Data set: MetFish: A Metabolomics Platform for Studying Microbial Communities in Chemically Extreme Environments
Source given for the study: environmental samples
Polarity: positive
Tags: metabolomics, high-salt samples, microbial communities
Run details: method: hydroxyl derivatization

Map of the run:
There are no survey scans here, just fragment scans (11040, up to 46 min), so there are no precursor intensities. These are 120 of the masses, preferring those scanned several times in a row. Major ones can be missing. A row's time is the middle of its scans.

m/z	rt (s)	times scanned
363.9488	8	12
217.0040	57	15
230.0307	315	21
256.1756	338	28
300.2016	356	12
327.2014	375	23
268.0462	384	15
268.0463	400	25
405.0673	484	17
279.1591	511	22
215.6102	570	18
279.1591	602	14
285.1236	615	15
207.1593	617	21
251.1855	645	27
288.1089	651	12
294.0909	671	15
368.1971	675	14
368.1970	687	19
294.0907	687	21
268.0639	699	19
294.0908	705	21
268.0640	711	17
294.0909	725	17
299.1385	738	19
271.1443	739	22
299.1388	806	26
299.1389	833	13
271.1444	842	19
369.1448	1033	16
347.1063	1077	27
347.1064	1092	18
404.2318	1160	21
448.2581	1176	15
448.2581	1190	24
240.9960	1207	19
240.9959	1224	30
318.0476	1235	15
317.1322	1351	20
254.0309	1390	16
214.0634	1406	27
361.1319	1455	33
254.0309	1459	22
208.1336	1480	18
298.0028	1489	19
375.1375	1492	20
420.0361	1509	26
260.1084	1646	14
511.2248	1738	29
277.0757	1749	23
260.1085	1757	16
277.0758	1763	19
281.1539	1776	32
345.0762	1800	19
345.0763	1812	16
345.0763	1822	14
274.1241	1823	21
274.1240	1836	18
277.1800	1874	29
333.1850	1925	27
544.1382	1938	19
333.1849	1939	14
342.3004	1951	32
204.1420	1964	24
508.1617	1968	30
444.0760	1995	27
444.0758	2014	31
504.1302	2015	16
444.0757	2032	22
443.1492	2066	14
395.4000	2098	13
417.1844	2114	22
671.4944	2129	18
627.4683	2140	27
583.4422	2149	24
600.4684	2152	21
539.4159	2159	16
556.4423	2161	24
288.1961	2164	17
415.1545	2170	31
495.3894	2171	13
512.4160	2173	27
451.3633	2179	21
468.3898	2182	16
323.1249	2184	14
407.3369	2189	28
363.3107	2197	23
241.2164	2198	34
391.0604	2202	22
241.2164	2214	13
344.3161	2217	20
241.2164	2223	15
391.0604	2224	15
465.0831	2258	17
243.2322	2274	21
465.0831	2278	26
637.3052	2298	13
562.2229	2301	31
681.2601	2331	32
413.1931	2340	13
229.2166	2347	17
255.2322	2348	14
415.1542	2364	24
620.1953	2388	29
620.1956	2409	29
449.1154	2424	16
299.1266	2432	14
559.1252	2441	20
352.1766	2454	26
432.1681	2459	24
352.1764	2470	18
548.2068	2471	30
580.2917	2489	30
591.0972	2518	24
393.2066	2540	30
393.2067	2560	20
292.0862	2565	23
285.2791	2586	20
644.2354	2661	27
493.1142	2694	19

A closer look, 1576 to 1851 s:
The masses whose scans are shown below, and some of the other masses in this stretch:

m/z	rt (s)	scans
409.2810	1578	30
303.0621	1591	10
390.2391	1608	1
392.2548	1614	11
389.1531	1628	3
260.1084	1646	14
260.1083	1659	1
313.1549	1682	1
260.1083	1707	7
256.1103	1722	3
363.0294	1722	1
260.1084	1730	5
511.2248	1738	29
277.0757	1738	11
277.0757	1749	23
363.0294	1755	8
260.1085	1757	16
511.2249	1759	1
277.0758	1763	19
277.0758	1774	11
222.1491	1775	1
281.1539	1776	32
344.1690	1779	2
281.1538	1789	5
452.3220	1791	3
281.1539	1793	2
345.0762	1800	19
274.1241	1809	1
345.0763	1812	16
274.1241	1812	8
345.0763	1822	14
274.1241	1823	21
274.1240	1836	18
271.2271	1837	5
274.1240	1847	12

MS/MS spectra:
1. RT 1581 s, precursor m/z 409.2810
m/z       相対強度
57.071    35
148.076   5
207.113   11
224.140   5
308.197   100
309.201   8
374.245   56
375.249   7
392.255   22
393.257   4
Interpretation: Tentative composition C21H37N4O4+. (p = 0.57).
Peaks:
- 392.255: C21H34N3O4+ (NH3 lost)
- 374.245: C21H32N3O3+ (H2O + NH3 lost)
- 308.197: C16H26N3O3+
- 224.140: C11H18N3O2+
- 207.113: C11H15N2O2+
- 148.076: C9H10NO+
- 57.071: C4H9+

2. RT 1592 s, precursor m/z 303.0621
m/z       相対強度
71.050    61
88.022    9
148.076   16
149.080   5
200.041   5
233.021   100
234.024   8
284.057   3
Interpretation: Ranked ion formulas (unconfirmed): C9H16N2NaO6S+, score 0.17.

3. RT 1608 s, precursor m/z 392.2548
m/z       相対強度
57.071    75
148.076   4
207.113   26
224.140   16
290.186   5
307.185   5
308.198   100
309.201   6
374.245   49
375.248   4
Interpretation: Ion C21H34N3O4+, likely [M+H]+ of C21H33N3O4; structure open. (p = 0.75).
Candidates for C21H33N3O4 [M+H]+, with the chance of each:
- CC(C)(C)C(=O)Nc1cc(NC(=O)C(C)(C)C)c(O)c(NC(=O)C(C)(C)C)c1 (in silico): 19%
- none of these: 81%
Peaks:
- 374.245: C21H32N3O3+ (H2O lost)
- 308.198: C16H26N3O3+ (C5H8O lost)
- 307.185: C20H23N2O+
- 290.186: C16H24N3O2+
- 224.140: C11H18N3O2+
- 207.113: C11H15N2O2+
- 148.076: C9H10NO+
- 57.071: C4H9+

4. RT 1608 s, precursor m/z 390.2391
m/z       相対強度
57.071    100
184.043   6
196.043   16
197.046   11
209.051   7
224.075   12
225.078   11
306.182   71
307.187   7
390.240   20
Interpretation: Low-mass fragments fit 57.071 C4H9+. Ranked ion formulas (unconfirmed): C19H37NO5P+, score 0.11.

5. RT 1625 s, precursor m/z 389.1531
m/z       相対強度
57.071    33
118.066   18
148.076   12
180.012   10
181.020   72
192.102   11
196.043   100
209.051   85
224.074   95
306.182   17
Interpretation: Ranked ion formulas (unconfirmed): C20H25N2O4S+, score 0.53. If right, neutral C20H24N2O4S, [M+H]+. If C20H25N2O4S+: peaks explained: 196.043 C9H10NO2S+, 192.102 C11H14NO2+, 180.012 C8H6NO2S+, 148.076 C9H10NO+, 118.066 C8H8N+, 57.071 C4H9+.

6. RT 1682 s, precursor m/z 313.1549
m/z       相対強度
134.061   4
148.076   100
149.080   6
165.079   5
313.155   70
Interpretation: Ion C18H21N2O3+, likely [M+H]+ of C18H20N2O3; structure open. (p = 0.96).
Peaks:
- 313.155: C18H21N2O3+ precursor
- 148.076: C9H10NO+
- 134.061: C8H8NO+

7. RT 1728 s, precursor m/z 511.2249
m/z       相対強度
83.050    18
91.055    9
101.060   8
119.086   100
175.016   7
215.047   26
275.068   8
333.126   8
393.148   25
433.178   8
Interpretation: Tentative composition C29H36O6P+. (p = 0.78).
Candidates for C29H35O6P [M+H]+, with the chance of each:
- CC(C)(c1ccccc1)c1ccc(OP2(=O)OCC(CO)(CO)CO2)c(C(C)(C)c2ccccc2)c1 (in silico): 10%
- none of these: 90%
Peaks:
- 433.178: C23H30O6P+ (C6H6 lost)
- 333.126: C18H22O4P+
- 275.068: C11H16O6P+
- 215.047: C9H12O4P+
- 175.016: C6H8O4P+
- 119.086: C9H11+
- 101.060: C5H9O2+
- 91.055: C7H7+
- 83.050: C5H7O+

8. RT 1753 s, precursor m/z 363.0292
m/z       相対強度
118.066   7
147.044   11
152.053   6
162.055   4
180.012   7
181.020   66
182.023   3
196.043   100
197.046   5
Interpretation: Ion C16H15N2O2S3+, likely [M+H]+ of C16H14N2O2S3; structure open. (p = 0.96). Likely class: Benzothiazoles.
Candidates for C16H14N2O2S3 [M+H]+, with the chance of each:
- CN(C)c1cc(C(=O)O)ccc1SSc1nc2ccccc2s1 (in silico): 9%
- CN(C)c1ccc(C(=O)O)cc1SSc1nc2ccccc2s1 (in silico): 8%
- none of these: 83%
Peaks:
- 196.043: C9H10NO2S+
- 180.012: C8H6NO2S+
- 152.053: C8H10NS+
- 147.044: C9H7O2+
- 118.066: C8H8N+

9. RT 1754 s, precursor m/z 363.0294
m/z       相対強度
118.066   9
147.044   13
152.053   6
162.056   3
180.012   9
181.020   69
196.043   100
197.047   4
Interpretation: Ion C16H15N2O2S3+, likely [M+H]+ of C16H14N2O2S3; structure open. (p = 0.96). Likely class: Benzothiazoles.
Candidates for C16H14N2O2S3 [M+H]+, with the chance of each:
- CN(C)c1cc(C(=O)O)ccc1SSc1nc2ccccc2s1 (in silico): 9%
- CN(C)c1ccc(C(=O)O)cc1SSc1nc2ccccc2s1 (in silico): 8%
- none of these: 83%
Peaks:
- 196.043: C9H10NO2S+
- 180.012: C8H6NO2S+
- 152.053: C8H10NS+
- 147.044: C9H7O2+
- 118.066: C8H8N+

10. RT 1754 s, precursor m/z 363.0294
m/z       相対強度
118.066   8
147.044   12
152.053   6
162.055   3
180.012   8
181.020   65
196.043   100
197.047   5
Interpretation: Ion C16H15N2O2S3+, likely [M+H]+ of C16H14N2O2S3; structure open. (p = 0.96). Likely class: Benzothiazoles.
Candidates for C16H14N2O2S3 [M+H]+, with the chance of each:
- CN(C)c1cc(C(=O)O)ccc1SSc1nc2ccccc2s1 (in silico): 9%
- CN(C)c1ccc(C(=O)O)cc1SSc1nc2ccccc2s1 (in silico): 8%
- none of these: 83%
Peaks:
- 196.043: C9H10NO2S+
- 180.012: C8H6NO2S+
- 152.053: C8H10NS+
- 147.044: C9H7O2+
- 118.066: C8H8N+

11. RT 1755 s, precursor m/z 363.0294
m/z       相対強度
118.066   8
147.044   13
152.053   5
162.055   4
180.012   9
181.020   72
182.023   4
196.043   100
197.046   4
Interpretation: Ion C16H15N2O2S3+, likely [M+H]+ of C16H14N2O2S3; structure open. (p = 0.96). Likely class: Benzothiazoles.
Candidates for C16H14N2O2S3 [M+H]+, with the chance of each:
- CN(C)c1cc(C(=O)O)ccc1SSc1nc2ccccc2s1 (in silico): 9%
- CN(C)c1ccc(C(=O)O)cc1SSc1nc2ccccc2s1 (in silico): 8%
- none of these: 83%
Peaks:
- 196.043: C9H10NO2S+
- 180.012: C8H6NO2S+
- 152.053: C8H10NS+
- 147.044: C9H7O2+
- 118.066: C8H8N+

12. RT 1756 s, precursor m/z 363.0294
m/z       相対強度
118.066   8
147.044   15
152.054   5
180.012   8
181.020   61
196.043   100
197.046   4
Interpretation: Ion C16H15N2O2S3+, likely [M+H]+ of C16H14N2O2S3; structure open. (p = 0.96). Likely class: Benzothiazoles.
Candidates for C16H14N2O2S3 [M+H]+, with the chance of each:
- CN(C)c1cc(C(=O)O)ccc1SSc1nc2ccccc2s1 (in silico): 9%
- CN(C)c1ccc(C(=O)O)cc1SSc1nc2ccccc2s1 (in silico): 8%
- none of these: 83%
Peaks:
- 196.043: C9H10NO2S+
- 180.012: C8H6NO2S+
- 152.054: C8H10NS+
- 147.044: C9H7O2+
- 118.066: C8H8N+

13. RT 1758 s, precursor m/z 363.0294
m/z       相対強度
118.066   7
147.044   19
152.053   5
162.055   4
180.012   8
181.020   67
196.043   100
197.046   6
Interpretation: Ion C16H15N2O2S3+, likely [M+H]+ of C16H14N2O2S3; structure open. (p = 0.96). Likely class: Benzothiazoles.
Candidates for C16H14N2O2S3 [M+H]+, with the chance of each:
- CN(C)c1cc(C(=O)O)ccc1SSc1nc2ccccc2s1 (in silico): 9%
- CN(C)c1ccc(C(=O)O)cc1SSc1nc2ccccc2s1 (in silico): 8%
- none of these: 83%
Peaks:
- 196.043: C9H10NO2S+
- 180.012: C8H6NO2S+
- 162.055: C9H8NO2+
- 152.053: C8H10NS+
- 147.044: C9H7O2+
- 118.066: C8H8N+

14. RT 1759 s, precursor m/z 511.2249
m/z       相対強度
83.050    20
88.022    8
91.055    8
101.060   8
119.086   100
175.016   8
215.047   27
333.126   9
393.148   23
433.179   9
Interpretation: Tentative composition C29H36O6P+. (p = 0.78).
Candidates for C29H35O6P [M+H]+, with the chance of each:
- CC(C)(c1ccccc1)c1ccc(OP2(=O)OCC(CO)(CO)CO2)c(C(C)(C)c2ccccc2)c1 (in silico): 10%
- none of these: 90%
Peaks:
- 433.179: C23H30O6P+ (C6H6 lost)
- 333.126: C18H22O4P+
- 215.047: C9H12O4P+
- 175.016: C6H8O4P+
- 119.086: C9H11+
- 101.060: C5H9O2+
- 91.055: C7H7+
- 83.050: C5H7O+

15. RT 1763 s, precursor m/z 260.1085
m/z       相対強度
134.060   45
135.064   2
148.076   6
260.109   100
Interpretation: Ranked ion formulas (unconfirmed): C18H14NO+, score 0.13.

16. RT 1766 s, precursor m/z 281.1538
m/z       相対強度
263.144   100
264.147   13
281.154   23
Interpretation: Ion C19H21O2+, likely [M+H]+ of C19H20O2; structure open. (p = 0.98).
Peaks:
- 281.154: C19H21O2+ precursor
- 263.144: C19H19O+ (H2O lost)

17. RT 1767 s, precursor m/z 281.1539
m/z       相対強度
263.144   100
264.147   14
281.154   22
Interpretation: Ion C19H21O2+, likely [M+H]+ of C19H20O2; structure open. (p = 0.98).
Peaks:
- 281.154: C19H21O2+ precursor
- 263.144: C19H19O+ (H2O lost)

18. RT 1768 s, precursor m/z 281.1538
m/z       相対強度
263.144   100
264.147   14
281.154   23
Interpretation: Ion C19H21O2+, likely [M+H]+ of C19H20O2; structure open. (p = 0.98).
Peaks:
- 281.154: C19H21O2+ precursor
- 263.144: C19H19O+ (H2O lost)

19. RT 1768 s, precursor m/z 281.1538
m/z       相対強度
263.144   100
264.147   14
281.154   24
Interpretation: Ion C19H21O2+, likely [M+H]+ of C19H20O2; structure open. (p = 0.98).
Peaks:
- 281.154: C19H21O2+ precursor
- 263.144: C19H19O+ (H2O lost)

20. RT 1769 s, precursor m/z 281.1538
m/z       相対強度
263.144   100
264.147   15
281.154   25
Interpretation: Ion C19H21O2+, likely [M+H]+ of C19H20O2; structure open. (p = 0.98).
Peaks:
- 281.154: C19H21O2+ precursor
- 263.144: C19H19O+ (H2O lost)

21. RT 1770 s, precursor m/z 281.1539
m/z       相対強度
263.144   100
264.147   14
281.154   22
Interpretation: Ion C19H21O2+, likely [M+H]+ of C19H20O2; structure open. (p = 0.98).
Peaks:
- 281.154: C19H21O2+ precursor
- 263.144: C19H19O+ (H2O lost)

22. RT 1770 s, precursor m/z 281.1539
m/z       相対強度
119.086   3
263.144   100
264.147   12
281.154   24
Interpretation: Ion C19H21O2+, likely [M+H]+ of C19H20O2; structure open. (p = 0.98).
Peaks:
- 281.154: C19H21O2+ precursor
- 263.144: C19H19O+ (H2O lost)

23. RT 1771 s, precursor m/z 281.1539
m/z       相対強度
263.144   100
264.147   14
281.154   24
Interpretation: Ion C19H21O2+, likely [M+H]+ of C19H20O2; structure open. (p = 0.98).
Peaks:
- 281.154: C19H21O2+ precursor
- 263.144: C19H19O+ (H2O lost)

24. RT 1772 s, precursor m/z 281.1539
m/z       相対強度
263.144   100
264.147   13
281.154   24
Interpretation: Ion C19H21O2+, likely [M+H]+ of C19H20O2; structure open. (p = 0.98).
Peaks:
- 281.154: C19H21O2+ precursor
- 263.144: C19H19O+ (H2O lost)

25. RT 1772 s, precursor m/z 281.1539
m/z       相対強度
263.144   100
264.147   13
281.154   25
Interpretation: Ion C19H21O2+, likely [M+H]+ of C19H20O2; structure open. (p = 0.98).
Peaks:
- 281.154: C19H21O2+ precursor
- 263.144: C19H19O+ (H2O lost)

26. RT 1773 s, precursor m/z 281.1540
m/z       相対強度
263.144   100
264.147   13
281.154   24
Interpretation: Ion C19H21O2+, likely [M+H]+ of C19H20O2; structure open. (p = 0.98).
Peaks:
- 281.154: C19H21O2+ precursor
- 263.144: C19H19O+ (H2O lost)

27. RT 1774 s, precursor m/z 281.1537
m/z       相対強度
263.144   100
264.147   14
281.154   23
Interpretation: Ion C19H21O2+, likely [M+H]+ of C19H20O2; structure open. (p = 0.98).
Peaks:
- 281.154: C19H21O2+ precursor
- 263.144: C19H19O+ (H2O lost)

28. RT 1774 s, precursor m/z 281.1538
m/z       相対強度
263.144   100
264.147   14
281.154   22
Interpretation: Ion C19H21O2+, likely [M+H]+ of C19H20O2; structure open. (p = 0.98).
Peaks:
- 281.154: C19H21O2+ precursor
- 263.144: C19H19O+ (H2O lost)

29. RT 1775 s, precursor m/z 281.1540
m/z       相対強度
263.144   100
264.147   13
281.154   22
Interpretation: Ion C19H21O2+, likely [M+H]+ of C19H20O2; structure open. (p = 0.98).
Peaks:
- 281.154: C19H21O2+ precursor
- 263.144: C19H19O+ (H2O lost)

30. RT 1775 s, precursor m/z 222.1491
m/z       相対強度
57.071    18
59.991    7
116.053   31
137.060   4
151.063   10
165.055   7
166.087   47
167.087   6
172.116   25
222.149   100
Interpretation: Tentative composition C13H20NO2+.

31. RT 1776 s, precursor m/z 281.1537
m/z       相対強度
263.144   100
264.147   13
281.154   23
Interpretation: Ion C19H21O2+, likely [M+H]+ of C19H20O2; structure open. (p = 0.98).
Peaks:
- 281.154: C19H21O2+ precursor
- 263.144: C19H19O+ (H2O lost)

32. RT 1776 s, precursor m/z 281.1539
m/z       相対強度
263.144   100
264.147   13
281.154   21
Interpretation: Ion C19H21O2+, likely [M+H]+ of C19H20O2; structure open. (p = 0.98).
Peaks:
- 281.154: C19H21O2+ precursor
- 263.144: C19H19O+ (H2O lost)

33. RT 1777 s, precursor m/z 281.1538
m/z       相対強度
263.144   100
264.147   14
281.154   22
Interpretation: Ion C19H21O2+, likely [M+H]+ of C19H20O2; structure open. (p = 0.98).
Peaks:
- 281.154: C19H21O2+ precursor
- 263.144: C19H19O+ (H2O lost)

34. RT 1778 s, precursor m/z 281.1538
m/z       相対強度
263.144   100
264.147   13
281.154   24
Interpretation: Ion C19H21O2+, likely [M+H]+ of C19H20O2; structure open. (p = 0.98).
Peaks:
- 281.154: C19H21O2+ precursor
- 263.144: C19H19O+ (H2O lost)

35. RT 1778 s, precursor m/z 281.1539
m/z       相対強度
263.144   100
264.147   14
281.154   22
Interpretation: Ion C19H21O2+, likely [M+H]+ of C19H20O2; structure open. (p = 0.98).
Peaks:
- 281.154: C19H21O2+ precursor
- 263.144: C19H19O+ (H2O lost)

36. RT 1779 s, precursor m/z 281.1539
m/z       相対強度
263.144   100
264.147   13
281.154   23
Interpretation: Ion C19H21O2+, likely [M+H]+ of C19H20O2; structure open. (p = 0.98).
Peaks:
- 281.154: C19H21O2+ precursor
- 263.144: C19H19O+ (H2O lost)

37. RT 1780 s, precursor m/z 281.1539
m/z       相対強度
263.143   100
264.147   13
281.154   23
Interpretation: Ion C19H21O2+, likely [M+H]+ of C19H20O2; structure open. (p = 0.98).
Peaks:
- 281.154: C19H21O2+ precursor
- 263.143: C19H19O+ (H2O lost)

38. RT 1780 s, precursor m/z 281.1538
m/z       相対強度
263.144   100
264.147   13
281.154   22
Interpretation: Ion C19H21O2+, likely [M+H]+ of C19H20O2; structure open. (p = 0.98).
Peaks:
- 281.154: C19H21O2+ precursor
- 263.144: C19H19O+ (H2O lost)

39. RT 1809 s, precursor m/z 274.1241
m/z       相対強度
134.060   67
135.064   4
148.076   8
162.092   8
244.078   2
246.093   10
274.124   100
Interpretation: Losses from the precursor: C2H4 to 246.093. Ranked ion formulas (unconfirmed): C16H17FNO2+, score 0.29; C19H16NO+, score 0.16.

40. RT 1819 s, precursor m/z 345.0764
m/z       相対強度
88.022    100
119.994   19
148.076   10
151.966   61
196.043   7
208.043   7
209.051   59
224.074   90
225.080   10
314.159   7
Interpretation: Tentative composition C14H21N2O2S3+. (p = 0.53).
Peaks:
- 224.074: C11H14NO2S+
- 209.051: C8H17S3+
- 208.043: C10H10NO2S+
- 196.043: C9H10NO2S+
- 148.076: C9H10NO+
- 119.994: C3H6NS2+
- 88.022: C3H6NS+

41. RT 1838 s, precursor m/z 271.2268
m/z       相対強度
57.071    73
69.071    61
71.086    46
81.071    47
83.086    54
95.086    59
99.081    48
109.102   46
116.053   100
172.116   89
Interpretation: Ion formula C16H31O3+; adduct and structure open. (p = 0.99).
Candidates for C16H30O3 [M+H]+, with the chance of each:
- 9-Oxohexadecanoic acid, CCCCCCCC(=O)CCCCCCCC(=O)O: 12%
- 10-keto palmitic acid, CCCCCCC(=O)CCCCCCCCC(=O)O: 5%
- none of these: 83%
Peaks:
- 109.102: C8H13+
- 99.081: C6H11O+
- 95.086: C7H11+
- 83.086: C6H11+
- 81.071: C6H9+
- 71.086: C5H11+
- 69.071: C5H9+
- 57.071: C4H9+

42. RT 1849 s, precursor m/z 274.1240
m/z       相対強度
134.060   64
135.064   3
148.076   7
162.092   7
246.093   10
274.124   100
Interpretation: Losses from the precursor: C2H4 to 246.093. Ranked ion formulas (unconfirmed): C16H17FNO2+, score 0.41; C19H16NO+, score 0.33.

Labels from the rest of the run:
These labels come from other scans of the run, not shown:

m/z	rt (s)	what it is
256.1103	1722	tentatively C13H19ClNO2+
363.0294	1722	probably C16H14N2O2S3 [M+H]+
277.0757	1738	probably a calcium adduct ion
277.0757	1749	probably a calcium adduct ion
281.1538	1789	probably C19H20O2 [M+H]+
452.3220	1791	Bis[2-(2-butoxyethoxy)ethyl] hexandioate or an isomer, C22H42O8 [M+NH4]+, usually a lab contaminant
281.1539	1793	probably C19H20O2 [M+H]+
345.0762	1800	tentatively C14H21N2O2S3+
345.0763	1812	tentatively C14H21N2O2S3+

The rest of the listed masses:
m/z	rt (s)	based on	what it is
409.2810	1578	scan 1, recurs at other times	tentatively C21H37N4O4+ (perhaps background, or a peak's tail)
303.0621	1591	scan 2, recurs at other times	unassigned (perhaps background, or a peak's tail)
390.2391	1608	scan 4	unassigned
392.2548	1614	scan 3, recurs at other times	probably C21H33N3O4 [M+H]+ (perhaps background, or a peak's tail)
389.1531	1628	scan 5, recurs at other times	unassigned (perhaps background, or a peak's tail)
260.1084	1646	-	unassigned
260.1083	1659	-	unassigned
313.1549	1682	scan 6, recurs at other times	probably C18H20N2O3 [M+H]+ (perhaps background, or a peak's tail)
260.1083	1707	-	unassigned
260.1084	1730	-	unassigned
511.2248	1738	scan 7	tentatively C29H36O6P+
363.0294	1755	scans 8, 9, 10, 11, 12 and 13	probably C16H14N2O2S3 [M+H]+
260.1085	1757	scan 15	unassigned
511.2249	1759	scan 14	tentatively C29H36O6P+
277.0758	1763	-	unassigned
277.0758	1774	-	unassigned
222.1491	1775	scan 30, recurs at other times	tentatively C13H20NO2+ (perhaps background, or a peak's tail)
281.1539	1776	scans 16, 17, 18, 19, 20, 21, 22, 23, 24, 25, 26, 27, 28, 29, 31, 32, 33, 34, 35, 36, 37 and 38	probably C19H20O2 [M+H]+
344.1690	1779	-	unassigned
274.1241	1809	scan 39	unassigned
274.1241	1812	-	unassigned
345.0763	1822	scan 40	tentatively C14H21N2O2S3+
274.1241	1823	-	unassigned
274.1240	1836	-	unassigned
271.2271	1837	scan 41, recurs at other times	C16H31O3+ (perhaps background, or a peak's tail)
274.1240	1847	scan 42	unassigned